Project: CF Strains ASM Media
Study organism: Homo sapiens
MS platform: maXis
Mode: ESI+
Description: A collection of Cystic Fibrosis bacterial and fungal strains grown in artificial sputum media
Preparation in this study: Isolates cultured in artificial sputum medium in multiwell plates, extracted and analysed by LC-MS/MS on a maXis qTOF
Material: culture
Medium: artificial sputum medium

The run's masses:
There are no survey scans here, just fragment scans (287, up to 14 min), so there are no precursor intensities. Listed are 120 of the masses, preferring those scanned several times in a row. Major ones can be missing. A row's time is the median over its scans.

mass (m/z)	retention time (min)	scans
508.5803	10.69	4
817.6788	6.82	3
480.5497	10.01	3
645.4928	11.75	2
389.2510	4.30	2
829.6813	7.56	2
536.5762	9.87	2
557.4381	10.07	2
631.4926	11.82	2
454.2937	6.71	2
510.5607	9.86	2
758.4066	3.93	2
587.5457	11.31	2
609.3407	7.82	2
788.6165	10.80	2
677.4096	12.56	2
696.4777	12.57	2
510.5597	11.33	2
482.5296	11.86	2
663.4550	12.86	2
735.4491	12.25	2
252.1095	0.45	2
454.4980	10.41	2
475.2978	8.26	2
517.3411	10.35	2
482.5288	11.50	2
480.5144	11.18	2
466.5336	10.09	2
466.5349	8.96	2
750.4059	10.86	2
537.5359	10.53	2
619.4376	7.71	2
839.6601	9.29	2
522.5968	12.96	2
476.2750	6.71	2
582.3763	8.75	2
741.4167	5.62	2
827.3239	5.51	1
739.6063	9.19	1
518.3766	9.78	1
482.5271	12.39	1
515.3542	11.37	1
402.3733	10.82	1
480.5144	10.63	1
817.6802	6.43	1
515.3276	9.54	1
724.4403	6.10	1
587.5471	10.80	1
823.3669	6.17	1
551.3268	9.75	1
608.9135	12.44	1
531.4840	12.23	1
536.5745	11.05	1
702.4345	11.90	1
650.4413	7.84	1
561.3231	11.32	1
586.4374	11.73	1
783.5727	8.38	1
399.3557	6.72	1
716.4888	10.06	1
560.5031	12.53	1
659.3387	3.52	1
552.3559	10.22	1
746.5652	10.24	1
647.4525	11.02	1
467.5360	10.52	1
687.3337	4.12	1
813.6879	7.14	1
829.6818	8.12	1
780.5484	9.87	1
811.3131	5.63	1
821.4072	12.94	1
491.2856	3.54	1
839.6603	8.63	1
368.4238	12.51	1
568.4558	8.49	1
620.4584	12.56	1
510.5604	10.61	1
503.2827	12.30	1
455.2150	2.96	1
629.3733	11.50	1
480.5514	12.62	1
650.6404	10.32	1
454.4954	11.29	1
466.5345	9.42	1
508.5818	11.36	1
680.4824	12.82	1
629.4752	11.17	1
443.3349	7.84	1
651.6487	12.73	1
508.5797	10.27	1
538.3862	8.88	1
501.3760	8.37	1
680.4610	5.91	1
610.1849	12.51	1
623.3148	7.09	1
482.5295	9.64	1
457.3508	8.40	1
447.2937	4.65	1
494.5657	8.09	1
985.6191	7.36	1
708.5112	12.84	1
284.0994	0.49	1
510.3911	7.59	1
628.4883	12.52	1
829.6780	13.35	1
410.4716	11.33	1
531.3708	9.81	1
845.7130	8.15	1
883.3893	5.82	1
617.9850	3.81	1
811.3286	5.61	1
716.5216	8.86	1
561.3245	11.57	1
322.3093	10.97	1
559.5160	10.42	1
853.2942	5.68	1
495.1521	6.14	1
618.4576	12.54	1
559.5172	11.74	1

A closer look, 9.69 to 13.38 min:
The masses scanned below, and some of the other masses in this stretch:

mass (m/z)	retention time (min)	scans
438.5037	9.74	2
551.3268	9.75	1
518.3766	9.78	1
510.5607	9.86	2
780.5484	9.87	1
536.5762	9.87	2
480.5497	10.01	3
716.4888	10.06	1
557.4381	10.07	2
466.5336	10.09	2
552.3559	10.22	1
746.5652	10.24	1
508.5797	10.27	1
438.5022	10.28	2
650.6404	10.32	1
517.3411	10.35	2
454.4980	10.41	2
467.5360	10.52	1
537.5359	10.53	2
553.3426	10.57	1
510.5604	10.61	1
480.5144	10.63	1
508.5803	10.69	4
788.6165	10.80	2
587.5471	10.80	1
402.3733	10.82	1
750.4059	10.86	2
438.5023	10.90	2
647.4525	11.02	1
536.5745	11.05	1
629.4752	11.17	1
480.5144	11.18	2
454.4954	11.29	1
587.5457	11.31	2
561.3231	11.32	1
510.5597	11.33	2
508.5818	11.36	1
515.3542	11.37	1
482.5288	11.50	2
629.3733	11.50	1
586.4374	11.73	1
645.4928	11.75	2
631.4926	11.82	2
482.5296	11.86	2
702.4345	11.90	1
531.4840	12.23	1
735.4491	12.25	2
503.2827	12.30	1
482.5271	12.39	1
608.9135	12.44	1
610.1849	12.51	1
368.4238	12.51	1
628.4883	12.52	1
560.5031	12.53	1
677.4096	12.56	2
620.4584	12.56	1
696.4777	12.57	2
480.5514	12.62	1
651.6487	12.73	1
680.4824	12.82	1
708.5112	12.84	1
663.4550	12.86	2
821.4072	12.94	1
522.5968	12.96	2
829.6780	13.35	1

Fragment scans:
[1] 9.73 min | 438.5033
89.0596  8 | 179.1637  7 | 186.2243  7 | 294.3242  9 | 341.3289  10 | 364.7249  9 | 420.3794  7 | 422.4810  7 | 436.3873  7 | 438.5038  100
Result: Tentative composition C30H64N+.

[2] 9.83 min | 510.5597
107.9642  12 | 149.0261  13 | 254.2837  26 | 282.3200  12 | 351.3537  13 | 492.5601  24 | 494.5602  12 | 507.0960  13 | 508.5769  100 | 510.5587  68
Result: No confident match or formula.

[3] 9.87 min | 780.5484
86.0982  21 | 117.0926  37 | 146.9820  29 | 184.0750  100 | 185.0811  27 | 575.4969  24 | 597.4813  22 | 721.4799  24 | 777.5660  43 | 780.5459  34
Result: Tentatively the lipid PC 36:5 (C44H78NO8P, [M+H]+).

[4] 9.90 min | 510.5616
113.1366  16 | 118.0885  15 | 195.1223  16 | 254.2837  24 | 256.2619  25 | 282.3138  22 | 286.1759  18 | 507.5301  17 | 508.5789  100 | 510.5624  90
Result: Tentative composition C34H72NO+. Some main peaks are unassigned, so the spectrum may be mixed.

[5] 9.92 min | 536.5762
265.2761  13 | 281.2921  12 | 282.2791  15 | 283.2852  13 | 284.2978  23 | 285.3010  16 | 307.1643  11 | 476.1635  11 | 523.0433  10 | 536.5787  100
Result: Tentative composition C36H74NO+. A better scan would help confirm this.

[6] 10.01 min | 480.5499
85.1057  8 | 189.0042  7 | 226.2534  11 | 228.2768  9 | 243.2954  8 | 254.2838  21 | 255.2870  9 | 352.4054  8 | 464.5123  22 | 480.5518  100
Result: Tentative composition C33H70N+.

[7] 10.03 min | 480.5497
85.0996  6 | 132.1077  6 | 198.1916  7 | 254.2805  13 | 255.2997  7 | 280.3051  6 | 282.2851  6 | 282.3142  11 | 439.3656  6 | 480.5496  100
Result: Tentative composition C33H70N+.

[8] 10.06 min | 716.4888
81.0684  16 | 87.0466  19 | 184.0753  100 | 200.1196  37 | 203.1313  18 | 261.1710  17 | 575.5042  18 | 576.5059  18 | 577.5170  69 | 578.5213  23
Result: Tentatively the lipid PS O-32:3 (C38H70NO9P, [M+H]+). Confidence 0.58.

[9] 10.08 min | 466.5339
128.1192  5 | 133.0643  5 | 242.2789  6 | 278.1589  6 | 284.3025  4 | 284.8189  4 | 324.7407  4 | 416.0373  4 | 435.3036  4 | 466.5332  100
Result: Tentative composition C32H68N+.

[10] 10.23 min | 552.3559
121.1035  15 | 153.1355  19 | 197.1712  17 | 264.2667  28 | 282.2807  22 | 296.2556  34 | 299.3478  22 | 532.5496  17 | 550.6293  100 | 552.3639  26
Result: No confident match or formula.

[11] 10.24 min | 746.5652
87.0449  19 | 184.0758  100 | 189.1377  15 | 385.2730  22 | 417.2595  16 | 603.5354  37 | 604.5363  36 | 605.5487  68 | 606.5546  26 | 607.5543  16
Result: Tentative composition C41H81NO8P+. Confidence 0.58.

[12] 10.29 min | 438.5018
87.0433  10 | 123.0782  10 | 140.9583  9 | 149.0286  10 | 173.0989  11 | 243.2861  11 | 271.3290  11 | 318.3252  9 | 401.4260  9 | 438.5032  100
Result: Tentative composition C30H64N+. A better scan would help confirm this.

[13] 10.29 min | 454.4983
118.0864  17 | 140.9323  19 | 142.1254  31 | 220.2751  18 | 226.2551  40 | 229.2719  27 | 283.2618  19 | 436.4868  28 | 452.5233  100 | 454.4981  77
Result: Tentative composition C30H64NO+. Some main peaks are unassigned, so the spectrum may be mixed.

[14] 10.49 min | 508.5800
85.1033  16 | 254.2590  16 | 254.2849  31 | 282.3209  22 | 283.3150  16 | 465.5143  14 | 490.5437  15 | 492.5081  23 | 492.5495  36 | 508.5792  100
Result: Tentative composition C35H74N+. A better scan would help confirm this. Some main peaks are unassigned, so the spectrum may be mixed.

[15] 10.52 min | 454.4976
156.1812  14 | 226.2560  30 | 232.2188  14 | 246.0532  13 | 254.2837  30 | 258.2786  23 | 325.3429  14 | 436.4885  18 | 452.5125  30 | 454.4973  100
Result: Tentative composition C30H64NO+. A better scan would help confirm this.

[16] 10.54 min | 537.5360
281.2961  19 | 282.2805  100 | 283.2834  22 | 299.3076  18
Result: [M+H]+ of C34H68N2O2; a weak lead is N-[2-(hexadecanoylamino)ethyl]hexadecanamide, CCCCCCCCCCCCCCCC(=O)NCCNC(=O)CCCCCCCCCCCCCCC or something close to it. Confidence 0.68.

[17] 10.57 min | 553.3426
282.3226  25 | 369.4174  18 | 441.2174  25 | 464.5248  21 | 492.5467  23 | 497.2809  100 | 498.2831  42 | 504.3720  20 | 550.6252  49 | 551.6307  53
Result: Neutral losses: C4H8 to 497.2809.

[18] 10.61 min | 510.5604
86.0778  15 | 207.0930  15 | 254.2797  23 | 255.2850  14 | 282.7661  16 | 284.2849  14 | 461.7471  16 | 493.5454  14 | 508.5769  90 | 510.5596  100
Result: Tentative composition C34H72NO+. A better scan would help confirm this. Some main peaks are unassigned, so the spectrum may be mixed.

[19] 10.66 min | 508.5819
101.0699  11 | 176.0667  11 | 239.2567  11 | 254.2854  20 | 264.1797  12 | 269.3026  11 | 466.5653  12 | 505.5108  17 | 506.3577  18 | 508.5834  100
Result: Tentative composition C35H74N+. Some main peaks are unassigned, so the spectrum may be mixed.

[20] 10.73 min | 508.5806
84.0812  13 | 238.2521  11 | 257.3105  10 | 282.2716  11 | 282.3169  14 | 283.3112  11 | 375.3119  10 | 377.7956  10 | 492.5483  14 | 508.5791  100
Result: Tentative composition C35H74N+.

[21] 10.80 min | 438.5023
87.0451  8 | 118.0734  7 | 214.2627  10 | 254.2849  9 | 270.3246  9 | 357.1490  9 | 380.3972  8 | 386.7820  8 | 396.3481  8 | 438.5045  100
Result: Tentative composition C30H64N+. A better scan would help confirm this.

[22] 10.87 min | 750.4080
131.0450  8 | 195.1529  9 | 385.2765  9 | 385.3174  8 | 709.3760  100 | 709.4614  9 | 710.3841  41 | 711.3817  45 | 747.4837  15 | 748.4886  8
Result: No confident match or formula.

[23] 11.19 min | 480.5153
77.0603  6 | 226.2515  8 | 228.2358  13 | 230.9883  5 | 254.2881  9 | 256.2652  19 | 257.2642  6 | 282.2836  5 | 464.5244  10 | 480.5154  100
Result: Tentative composition C32H66NO+. A better scan would help confirm this.

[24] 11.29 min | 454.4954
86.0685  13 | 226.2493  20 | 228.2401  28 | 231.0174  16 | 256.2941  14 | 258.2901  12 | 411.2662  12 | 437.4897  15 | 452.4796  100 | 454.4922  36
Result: Formula candidates: C30H64NO+, score 0.11.

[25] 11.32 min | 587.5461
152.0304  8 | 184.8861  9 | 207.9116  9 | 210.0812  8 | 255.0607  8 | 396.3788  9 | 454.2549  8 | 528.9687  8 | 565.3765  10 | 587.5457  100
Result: Tentative composition C36H72N2NaO2+. Another ion of the same compound would help confirm this.

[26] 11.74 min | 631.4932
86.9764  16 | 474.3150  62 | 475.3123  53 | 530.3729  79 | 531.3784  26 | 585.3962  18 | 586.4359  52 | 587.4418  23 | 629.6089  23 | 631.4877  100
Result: Tentative composition C37H68NaO6+. A better scan would help confirm this. Some main peaks are unassigned, so the spectrum may be mixed.

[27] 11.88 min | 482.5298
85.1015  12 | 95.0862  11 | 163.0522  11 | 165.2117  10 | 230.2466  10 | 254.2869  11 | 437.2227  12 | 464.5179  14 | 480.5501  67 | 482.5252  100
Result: Neutral losses: H2O to 464.5179. Fragments with one fitting formula: 95.0862 C7H11+, 85.1015 C6H13+.

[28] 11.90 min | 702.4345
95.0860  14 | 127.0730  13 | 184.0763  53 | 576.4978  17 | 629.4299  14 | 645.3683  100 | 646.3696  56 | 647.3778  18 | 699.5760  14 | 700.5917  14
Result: Neutral losses: C4H8 to 646.3696. Fragments with one fitting formula: 95.0860 C7H11+.

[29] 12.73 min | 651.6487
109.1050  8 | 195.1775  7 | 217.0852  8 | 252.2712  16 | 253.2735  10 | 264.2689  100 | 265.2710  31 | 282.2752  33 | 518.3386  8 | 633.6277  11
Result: Tentative composition C42H84NO3+. What was isolated is the M+1 isotope of that ion.

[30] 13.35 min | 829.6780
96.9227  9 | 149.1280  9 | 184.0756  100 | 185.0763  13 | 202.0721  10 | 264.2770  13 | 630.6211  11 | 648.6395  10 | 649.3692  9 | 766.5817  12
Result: Tentative composition C47H94N2O7P+.

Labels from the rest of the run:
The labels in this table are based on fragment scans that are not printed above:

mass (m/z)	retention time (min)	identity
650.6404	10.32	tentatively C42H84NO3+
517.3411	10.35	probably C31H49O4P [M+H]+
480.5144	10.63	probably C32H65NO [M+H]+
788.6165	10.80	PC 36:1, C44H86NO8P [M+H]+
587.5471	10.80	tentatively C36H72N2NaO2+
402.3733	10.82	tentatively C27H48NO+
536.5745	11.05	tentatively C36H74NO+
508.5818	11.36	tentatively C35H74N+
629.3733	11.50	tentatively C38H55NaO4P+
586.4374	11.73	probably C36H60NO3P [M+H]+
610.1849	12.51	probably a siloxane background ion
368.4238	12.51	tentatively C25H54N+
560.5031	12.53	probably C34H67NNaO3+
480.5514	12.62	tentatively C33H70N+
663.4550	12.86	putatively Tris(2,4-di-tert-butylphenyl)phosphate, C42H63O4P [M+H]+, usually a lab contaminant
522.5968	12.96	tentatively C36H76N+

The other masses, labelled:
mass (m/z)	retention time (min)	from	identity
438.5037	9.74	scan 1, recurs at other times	tentatively C30H64N+ (perhaps background, or a peak's tail)
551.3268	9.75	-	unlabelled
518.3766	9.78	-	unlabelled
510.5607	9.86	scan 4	tentatively C34H72NO+ (the spectrum may be mixed)
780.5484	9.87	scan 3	tentatively PC 36:5, C44H78NO8P [M+H]+
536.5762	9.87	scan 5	tentatively C36H74NO+
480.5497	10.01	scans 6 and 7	tentatively C33H70N+
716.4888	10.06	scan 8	tentatively PS O-32:3, C38H70NO9P [M+H]+
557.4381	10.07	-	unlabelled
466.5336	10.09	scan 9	tentatively C32H68N+
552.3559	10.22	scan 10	unlabelled
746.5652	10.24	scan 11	tentatively C41H81NO8P+
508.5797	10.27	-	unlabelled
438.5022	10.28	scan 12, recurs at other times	tentatively C30H64N+ (perhaps background, or a peak's tail)
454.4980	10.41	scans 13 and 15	tentatively C30H64NO+ (the spectrum may be mixed)
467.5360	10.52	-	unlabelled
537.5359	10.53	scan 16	tentatively N-[2-(hexadecanoylamino)ethyl]hexadecanamide or an isomer, C34H68N2O2 [M+H]+, usually a lab contaminant
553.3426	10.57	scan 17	unlabelled
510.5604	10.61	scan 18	tentatively C34H72NO+ (the spectrum may be mixed)
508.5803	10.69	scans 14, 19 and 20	tentatively C35H74N+ (the spectrum may be mixed)
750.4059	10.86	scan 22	unlabelled
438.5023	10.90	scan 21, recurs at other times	tentatively C30H64N+ (perhaps background, or a peak's tail)
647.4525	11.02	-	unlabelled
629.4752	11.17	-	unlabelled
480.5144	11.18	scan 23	tentatively C32H66NO+
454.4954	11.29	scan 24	unlabelled
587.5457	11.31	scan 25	tentatively C36H72N2NaO2+
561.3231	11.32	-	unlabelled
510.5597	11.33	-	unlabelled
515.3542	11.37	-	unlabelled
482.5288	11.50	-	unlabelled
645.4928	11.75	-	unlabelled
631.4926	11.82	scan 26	tentatively C37H68NaO6+ (the spectrum may be mixed)
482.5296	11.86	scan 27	unlabelled
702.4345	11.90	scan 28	unlabelled
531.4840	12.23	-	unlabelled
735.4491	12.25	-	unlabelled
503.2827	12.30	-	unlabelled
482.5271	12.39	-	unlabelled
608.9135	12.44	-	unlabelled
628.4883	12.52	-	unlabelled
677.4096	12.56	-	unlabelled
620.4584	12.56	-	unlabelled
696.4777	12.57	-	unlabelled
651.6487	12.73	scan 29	perhaps an isotope peak of C42H84NO3+
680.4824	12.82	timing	probably [M+NH4]+ of the molecule that gives 663.4550 (putatively Tris(2,4-di-tert-butylphenyl)phosphate), usually a lab contaminant
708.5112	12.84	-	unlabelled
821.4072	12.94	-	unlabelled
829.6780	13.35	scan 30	tentatively C47H94N2O7P+

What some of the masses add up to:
- At 12.86 min, 2 masses probably come from one molecule, putatively Tris(2,4-di-tert-butylphenyl)phosphate (C42H63O4P), usually a lab contaminant: 663.4550 [M+H]+ and 680.4824 [M+NH4]+.